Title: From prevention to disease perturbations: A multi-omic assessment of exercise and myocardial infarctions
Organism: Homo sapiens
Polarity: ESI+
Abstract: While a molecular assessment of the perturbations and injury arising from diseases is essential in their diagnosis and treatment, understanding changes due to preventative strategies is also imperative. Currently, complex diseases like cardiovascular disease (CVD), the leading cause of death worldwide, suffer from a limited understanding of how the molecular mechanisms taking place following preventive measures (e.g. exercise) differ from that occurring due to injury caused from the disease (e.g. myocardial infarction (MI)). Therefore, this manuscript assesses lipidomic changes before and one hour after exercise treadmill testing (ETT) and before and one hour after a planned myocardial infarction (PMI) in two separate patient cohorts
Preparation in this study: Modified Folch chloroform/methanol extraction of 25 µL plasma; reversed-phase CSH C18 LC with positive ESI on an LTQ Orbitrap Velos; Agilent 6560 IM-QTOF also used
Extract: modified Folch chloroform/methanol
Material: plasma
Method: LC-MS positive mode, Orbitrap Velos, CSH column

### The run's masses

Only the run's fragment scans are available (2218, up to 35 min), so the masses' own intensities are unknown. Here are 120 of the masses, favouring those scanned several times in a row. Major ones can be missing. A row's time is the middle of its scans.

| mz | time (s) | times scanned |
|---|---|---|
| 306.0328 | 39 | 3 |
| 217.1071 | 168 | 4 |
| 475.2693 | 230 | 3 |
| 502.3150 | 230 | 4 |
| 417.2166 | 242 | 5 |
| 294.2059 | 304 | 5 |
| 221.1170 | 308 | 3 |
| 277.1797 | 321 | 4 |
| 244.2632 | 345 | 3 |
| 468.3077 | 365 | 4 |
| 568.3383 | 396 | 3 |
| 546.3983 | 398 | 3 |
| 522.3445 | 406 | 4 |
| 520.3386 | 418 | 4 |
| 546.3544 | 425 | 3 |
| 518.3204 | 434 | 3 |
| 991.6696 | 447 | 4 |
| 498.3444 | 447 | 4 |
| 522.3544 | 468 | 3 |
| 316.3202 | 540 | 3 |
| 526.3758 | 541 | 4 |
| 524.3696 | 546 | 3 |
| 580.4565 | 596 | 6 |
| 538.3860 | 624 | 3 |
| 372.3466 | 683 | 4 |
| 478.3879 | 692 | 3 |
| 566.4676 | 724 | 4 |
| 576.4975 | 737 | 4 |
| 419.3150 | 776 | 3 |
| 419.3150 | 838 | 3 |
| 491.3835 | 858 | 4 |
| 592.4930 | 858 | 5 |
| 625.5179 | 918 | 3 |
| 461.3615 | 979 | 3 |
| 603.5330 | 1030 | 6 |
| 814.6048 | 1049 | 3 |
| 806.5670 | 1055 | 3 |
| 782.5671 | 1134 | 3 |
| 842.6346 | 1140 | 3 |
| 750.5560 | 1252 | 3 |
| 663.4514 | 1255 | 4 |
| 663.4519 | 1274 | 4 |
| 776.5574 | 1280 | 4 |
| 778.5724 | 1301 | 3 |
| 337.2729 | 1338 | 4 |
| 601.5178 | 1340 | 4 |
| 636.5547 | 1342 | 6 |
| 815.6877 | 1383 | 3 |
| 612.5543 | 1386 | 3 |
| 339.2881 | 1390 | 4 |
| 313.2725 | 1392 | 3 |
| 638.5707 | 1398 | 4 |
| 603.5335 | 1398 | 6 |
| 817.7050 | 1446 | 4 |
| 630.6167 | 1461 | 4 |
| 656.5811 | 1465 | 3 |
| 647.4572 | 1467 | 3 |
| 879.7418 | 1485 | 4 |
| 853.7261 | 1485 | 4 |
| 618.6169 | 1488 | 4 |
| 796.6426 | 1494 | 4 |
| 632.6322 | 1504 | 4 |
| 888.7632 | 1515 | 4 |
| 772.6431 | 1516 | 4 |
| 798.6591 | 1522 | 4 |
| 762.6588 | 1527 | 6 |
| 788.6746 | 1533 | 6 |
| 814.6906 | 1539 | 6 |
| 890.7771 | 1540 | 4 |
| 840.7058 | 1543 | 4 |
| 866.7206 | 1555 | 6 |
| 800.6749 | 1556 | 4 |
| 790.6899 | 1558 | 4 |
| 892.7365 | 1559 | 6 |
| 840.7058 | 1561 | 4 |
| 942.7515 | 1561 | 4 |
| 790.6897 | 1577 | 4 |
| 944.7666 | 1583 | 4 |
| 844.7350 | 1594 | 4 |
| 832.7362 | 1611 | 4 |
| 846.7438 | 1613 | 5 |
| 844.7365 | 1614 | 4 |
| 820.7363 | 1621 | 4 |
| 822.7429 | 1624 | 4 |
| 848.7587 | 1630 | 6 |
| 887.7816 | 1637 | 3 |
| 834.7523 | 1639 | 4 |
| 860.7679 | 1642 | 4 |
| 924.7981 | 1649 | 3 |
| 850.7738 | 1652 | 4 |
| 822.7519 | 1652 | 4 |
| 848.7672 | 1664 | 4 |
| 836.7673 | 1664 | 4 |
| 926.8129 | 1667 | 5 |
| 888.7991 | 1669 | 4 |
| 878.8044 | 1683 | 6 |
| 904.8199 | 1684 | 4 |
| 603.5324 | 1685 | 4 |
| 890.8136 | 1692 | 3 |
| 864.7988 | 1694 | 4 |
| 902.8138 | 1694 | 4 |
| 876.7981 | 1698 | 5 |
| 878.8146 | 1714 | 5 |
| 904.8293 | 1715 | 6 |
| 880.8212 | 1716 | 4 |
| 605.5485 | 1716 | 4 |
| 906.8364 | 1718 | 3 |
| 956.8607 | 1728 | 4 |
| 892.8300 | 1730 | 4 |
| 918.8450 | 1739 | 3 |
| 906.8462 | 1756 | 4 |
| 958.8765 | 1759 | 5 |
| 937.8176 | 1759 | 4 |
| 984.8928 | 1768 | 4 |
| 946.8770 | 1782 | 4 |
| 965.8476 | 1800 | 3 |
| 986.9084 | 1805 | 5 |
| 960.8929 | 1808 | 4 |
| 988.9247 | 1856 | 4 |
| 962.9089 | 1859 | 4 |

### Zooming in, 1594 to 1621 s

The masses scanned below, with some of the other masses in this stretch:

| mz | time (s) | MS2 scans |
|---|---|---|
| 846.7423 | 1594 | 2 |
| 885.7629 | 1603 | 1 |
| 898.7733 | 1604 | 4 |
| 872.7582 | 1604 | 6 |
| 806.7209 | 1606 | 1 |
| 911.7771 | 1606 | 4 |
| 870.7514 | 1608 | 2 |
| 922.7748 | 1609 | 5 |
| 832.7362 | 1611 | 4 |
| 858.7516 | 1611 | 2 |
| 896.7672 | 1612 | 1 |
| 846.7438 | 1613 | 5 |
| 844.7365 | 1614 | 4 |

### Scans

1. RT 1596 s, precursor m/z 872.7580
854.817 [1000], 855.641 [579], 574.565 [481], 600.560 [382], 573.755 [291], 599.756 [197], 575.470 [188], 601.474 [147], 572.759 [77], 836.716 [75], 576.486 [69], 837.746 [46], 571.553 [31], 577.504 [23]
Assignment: Ion formula probably C55H100NO6+. What was isolated is the M+2 isotope of that ion.

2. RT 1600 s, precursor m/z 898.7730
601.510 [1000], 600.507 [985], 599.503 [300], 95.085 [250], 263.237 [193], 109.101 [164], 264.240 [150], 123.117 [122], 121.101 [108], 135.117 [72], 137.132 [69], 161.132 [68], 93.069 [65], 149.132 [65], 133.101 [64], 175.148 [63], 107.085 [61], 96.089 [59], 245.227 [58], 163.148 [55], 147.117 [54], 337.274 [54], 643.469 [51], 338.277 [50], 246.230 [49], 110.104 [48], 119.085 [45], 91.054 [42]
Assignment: Composition C57H102NO6+; not identified further. What was isolated is the M+2 isotope of that ion.

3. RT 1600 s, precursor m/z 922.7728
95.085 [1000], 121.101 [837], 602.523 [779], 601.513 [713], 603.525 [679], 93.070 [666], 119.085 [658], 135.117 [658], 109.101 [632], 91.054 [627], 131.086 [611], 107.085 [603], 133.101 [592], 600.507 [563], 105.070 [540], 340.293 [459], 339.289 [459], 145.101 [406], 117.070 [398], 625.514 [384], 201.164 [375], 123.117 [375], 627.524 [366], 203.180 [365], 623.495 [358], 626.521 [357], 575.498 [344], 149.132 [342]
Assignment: Ion formula probably C59H102NO6+.

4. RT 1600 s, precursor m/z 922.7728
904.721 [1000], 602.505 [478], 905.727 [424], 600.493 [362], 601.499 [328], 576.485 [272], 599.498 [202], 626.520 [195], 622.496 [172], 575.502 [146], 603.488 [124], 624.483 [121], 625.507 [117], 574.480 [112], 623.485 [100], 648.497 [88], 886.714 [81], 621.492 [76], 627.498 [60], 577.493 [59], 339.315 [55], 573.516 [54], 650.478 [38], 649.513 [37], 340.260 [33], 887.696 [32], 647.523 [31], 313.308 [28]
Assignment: Composition C59H102NO6+; not identified further. What was isolated is the M+2 isotope of that ion.

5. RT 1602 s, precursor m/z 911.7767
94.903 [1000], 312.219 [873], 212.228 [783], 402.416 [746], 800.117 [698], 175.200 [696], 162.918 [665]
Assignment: Ion formula probably C57H103N2O6+. This ion alone may not settle the call.

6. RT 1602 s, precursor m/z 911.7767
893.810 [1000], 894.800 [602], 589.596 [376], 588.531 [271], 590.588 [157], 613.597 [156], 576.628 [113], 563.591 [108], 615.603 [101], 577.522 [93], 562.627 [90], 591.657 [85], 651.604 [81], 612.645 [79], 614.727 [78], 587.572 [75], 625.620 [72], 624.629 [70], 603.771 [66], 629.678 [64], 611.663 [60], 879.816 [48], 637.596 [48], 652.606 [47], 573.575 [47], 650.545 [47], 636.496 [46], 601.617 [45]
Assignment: Ion formula probably C57H103N2O6+. This ion alone may not settle the call.

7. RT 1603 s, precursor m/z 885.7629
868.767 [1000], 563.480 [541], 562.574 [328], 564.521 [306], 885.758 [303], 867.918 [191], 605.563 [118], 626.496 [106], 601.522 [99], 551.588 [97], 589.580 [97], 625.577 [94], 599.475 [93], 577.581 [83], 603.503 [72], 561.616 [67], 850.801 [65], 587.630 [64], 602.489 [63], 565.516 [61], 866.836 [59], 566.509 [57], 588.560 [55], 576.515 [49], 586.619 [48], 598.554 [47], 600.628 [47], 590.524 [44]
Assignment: Ion formula probably C55H101N2O6+. This ion alone may not settle the call.

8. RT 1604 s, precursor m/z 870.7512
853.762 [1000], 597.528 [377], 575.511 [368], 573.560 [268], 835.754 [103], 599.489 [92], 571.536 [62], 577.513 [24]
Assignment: Composition C55H100NO6+; not identified further. Much of the strong signal is not assigned to this ion.

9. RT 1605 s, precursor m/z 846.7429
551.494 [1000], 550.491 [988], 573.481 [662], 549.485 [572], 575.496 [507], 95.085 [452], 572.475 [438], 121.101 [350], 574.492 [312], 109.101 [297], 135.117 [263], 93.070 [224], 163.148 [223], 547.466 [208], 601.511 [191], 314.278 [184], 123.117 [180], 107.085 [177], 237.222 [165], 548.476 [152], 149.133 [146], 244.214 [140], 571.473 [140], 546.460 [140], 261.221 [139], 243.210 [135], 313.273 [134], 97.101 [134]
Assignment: Composition C53H98NO6+; not identified further. What was isolated is the M+2 isotope of that ion.

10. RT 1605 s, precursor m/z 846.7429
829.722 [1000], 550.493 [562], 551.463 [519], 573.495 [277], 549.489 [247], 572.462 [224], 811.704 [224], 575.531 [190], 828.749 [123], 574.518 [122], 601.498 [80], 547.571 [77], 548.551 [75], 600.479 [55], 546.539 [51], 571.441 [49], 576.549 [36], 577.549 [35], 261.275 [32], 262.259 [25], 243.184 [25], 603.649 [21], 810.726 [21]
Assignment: Ion formula probably C53H98NO6+. What was isolated is the M+2 isotope of that ion.

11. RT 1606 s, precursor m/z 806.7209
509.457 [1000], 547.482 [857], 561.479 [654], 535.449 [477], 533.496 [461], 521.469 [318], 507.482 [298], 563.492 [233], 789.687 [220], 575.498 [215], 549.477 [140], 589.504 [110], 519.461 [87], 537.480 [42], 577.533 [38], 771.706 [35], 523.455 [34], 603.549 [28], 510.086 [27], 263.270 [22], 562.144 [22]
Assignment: Composition C50H96NO6+; not identified further.

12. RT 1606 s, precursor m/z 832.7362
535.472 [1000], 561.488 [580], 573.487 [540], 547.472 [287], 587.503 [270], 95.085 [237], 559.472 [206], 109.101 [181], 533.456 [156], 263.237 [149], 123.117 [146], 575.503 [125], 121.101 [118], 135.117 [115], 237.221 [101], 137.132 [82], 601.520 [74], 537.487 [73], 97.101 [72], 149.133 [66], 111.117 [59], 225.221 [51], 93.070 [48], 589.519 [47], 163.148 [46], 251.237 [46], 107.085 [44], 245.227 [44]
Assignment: Level 3: TG 49:3 | C52H94O6 | [M+NH4]+.
Peaks:
93.070 C7H9+
95.085 C7H11+
97.101 C7H13+
107.085 C8H11+
109.101 C8H13+
111.117 C8H15+
121.101 C9H13+
123.117 C9H15+
135.117 C10H15+
137.132 C10H17+
149.133 C11H17+
163.148 C12H19+
225.221 C15H29O+
237.221 C16H29O+
245.227 C18H29+
251.237 C17H31O+
263.237 C18H31O+
533.456 C34H61O4+
535.472 C34H63O4+
537.487 C34H65O4+
547.472 C35H63O4+
559.472 C36H63O4+
561.488 C36H65O4+
573.487 C37H65O4+
575.503 C37H67O4+
587.503 C38H67O4+
589.519 C38H69O4+
601.520 C39H69O4+

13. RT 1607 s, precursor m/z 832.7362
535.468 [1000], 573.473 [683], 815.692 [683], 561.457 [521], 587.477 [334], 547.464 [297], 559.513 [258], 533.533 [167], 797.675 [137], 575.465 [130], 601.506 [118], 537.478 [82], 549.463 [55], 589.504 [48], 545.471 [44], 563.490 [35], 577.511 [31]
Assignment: Ion formula probably C52H98NO6+. This scan alone may not settle the call.

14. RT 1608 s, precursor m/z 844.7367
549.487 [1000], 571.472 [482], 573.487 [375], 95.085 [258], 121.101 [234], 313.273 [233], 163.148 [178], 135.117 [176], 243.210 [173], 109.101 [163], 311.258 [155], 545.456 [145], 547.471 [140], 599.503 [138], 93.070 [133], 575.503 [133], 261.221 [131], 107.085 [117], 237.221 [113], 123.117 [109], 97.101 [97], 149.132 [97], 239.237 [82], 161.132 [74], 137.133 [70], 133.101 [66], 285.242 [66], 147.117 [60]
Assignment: [M+NH4]+ of TG 50:4, C53H94O6 (rule-based lipid annotation). Only the total of carbons and double bonds is known.
Peaks:
93.070 C7H9+
95.085 C7H11+
97.101 C7H13+
107.085 C8H11+
109.101 C8H13+
121.101 C9H13+
123.117 C9H15+
133.101 C10H13+
135.117 C10H15+
137.133 C10H17+
147.117 C11H15+
149.132 C11H17+
161.132 C12H17+
163.148 C12H19+
237.221 C16H29O+
239.237 C16H31O+
243.210 C18H27+
261.221 C18H29O+
285.242 C17H33O3+
311.258 C19H35O3+
313.273 C19H37O3+
545.456 C35H61O4+
547.471 C35H63O4+
549.487 C35H65O4+
571.472 C37H63O4+
573.487 C37H65O4+
575.503 C37H67O4+
599.503 C39H67O4+

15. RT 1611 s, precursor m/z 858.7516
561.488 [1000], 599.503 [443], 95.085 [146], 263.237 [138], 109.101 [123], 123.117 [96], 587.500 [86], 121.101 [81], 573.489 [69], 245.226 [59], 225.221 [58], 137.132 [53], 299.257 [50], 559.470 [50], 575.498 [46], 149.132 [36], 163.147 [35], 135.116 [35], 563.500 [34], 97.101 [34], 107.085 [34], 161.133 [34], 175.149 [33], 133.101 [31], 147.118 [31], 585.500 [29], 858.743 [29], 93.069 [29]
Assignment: [M+NH4]+ of TG 51:4, C54H96O6 (rule-based lipid annotation).
Peaks:
95.085 C7H11+
109.101 C8H13+
121.101 C9H13+
123.117 C9H15+
137.132 C10H17+
225.221 C15H29O+
245.226 C18H29+
263.237 C18H31O+
299.257 C18H35O3+
559.470 C36H63O4+
561.488 C36H65O4+
573.489 C37H65O4+
599.503 C39H67O4+

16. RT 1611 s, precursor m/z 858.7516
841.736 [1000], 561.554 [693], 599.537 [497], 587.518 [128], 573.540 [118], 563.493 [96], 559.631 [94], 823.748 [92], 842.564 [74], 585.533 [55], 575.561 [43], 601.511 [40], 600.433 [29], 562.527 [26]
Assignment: Composition C54H100NO6+; not identified further. This scan alone may not settle the call.

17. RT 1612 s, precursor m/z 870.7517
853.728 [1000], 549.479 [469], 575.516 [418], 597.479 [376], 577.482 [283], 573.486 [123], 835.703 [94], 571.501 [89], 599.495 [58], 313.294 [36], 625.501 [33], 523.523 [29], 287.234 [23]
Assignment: Ion formula probably C55H100NO6+.
Peaks:
573.486 C37H65O4+
577.482 C36H65O5+
853.728 C55H97O6+

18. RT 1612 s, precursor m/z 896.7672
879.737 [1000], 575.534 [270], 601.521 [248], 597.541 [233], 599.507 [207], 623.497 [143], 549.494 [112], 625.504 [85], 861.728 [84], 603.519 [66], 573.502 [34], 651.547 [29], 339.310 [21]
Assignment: Lipid: TG 54:6 (C57H98O6, [M+NH4]+).

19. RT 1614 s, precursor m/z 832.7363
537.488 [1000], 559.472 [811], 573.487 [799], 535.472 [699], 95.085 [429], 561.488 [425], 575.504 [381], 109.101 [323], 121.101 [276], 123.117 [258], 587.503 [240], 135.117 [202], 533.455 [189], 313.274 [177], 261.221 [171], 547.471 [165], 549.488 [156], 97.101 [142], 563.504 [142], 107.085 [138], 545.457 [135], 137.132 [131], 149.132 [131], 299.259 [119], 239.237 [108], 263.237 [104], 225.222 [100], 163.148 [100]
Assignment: Lipid: TG 49:3 (C52H94O6, [M+NH4]+).
Peaks:
95.085 C7H11+
97.101 C7H13+
107.085 C8H11+
109.101 C8H13+
121.101 C9H13+
123.117 C9H15+
135.117 C10H15+
137.132 C10H17+
149.132 C11H17+
163.148 C12H19+
225.222 C15H29O+
239.237 C16H31O+
261.221 C18H29O+
263.237 C18H31O+
299.259 C18H35O3+
313.274 C19H37O3+
533.455 C34H61O4+
535.472 C34H63O4+
537.488 C34H65O4+
545.457 C35H61O4+
547.471 C35H63O4+
549.488 C35H65O4+
559.472 C36H63O4+
561.488 C36H65O4+
563.504 C36H67O4+
573.487 C37H65O4+
575.504 C37H67O4+
587.503 C38H67O4+

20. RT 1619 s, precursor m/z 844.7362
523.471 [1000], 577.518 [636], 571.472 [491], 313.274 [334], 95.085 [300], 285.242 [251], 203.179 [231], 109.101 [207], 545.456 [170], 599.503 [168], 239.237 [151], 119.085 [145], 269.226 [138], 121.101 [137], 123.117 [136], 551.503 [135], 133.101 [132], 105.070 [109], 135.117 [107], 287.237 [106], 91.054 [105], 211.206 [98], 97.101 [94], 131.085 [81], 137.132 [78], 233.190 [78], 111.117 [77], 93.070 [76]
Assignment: Lipid: TG 50:4 (C53H94O6, [M+NH4]+).
Peaks:
91.054 C7H7+
93.070 C7H9+
95.085 C7H11+
97.101 C7H13+
105.070 C8H9+
109.101 C8H13+
111.117 C8H15+
119.085 C9H11+
121.101 C9H13+
123.117 C9H15+
131.085 C10H11+
133.101 C10H13+
135.117 C10H15+
137.132 C10H17+
203.179 C15H23+
211.206 C14H27O+
233.190 C16H25O+
239.237 C16H31O+
269.226 C20H29+
285.242 C17H33O3+
287.237 C20H31O+
313.274 C19H37O3+
523.471 C33H63O4+
545.456 C35H61O4+
551.503 C35H67O4+
571.472 C37H63O4+
577.518 C37H69O4+
599.503 C39H67O4+

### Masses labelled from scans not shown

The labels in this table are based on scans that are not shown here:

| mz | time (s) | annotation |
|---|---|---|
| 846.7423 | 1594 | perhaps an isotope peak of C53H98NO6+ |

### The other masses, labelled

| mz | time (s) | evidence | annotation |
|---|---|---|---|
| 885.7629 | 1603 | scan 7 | tentatively C55H101N2O6+ |
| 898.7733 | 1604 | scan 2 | perhaps an isotope peak of C57H102NO6+ |
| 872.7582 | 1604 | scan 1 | perhaps an isotope peak of C55H100NO6+ |
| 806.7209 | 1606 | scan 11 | probably C50H96NO6+ |
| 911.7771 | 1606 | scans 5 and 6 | tentatively C57H103N2O6+ |
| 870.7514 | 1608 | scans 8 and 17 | probably C55H100NO6+ (the spectrum may be mixed) |
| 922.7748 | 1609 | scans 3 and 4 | perhaps an isotope peak of C59H102NO6+ |
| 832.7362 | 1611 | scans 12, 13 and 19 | TG 49:3, C52H94O6 [M+NH4]+ |
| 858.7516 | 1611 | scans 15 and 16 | TG 51:4, C54H96O6 [M+NH4]+ |
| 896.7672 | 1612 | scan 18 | TG 54:6, C57H98O6 [M+NH4]+ |
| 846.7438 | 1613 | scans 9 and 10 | perhaps an isotope peak of C53H98NO6+ |
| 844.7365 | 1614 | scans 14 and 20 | TG 50:4, C53H94O6 [M+NH4]+ |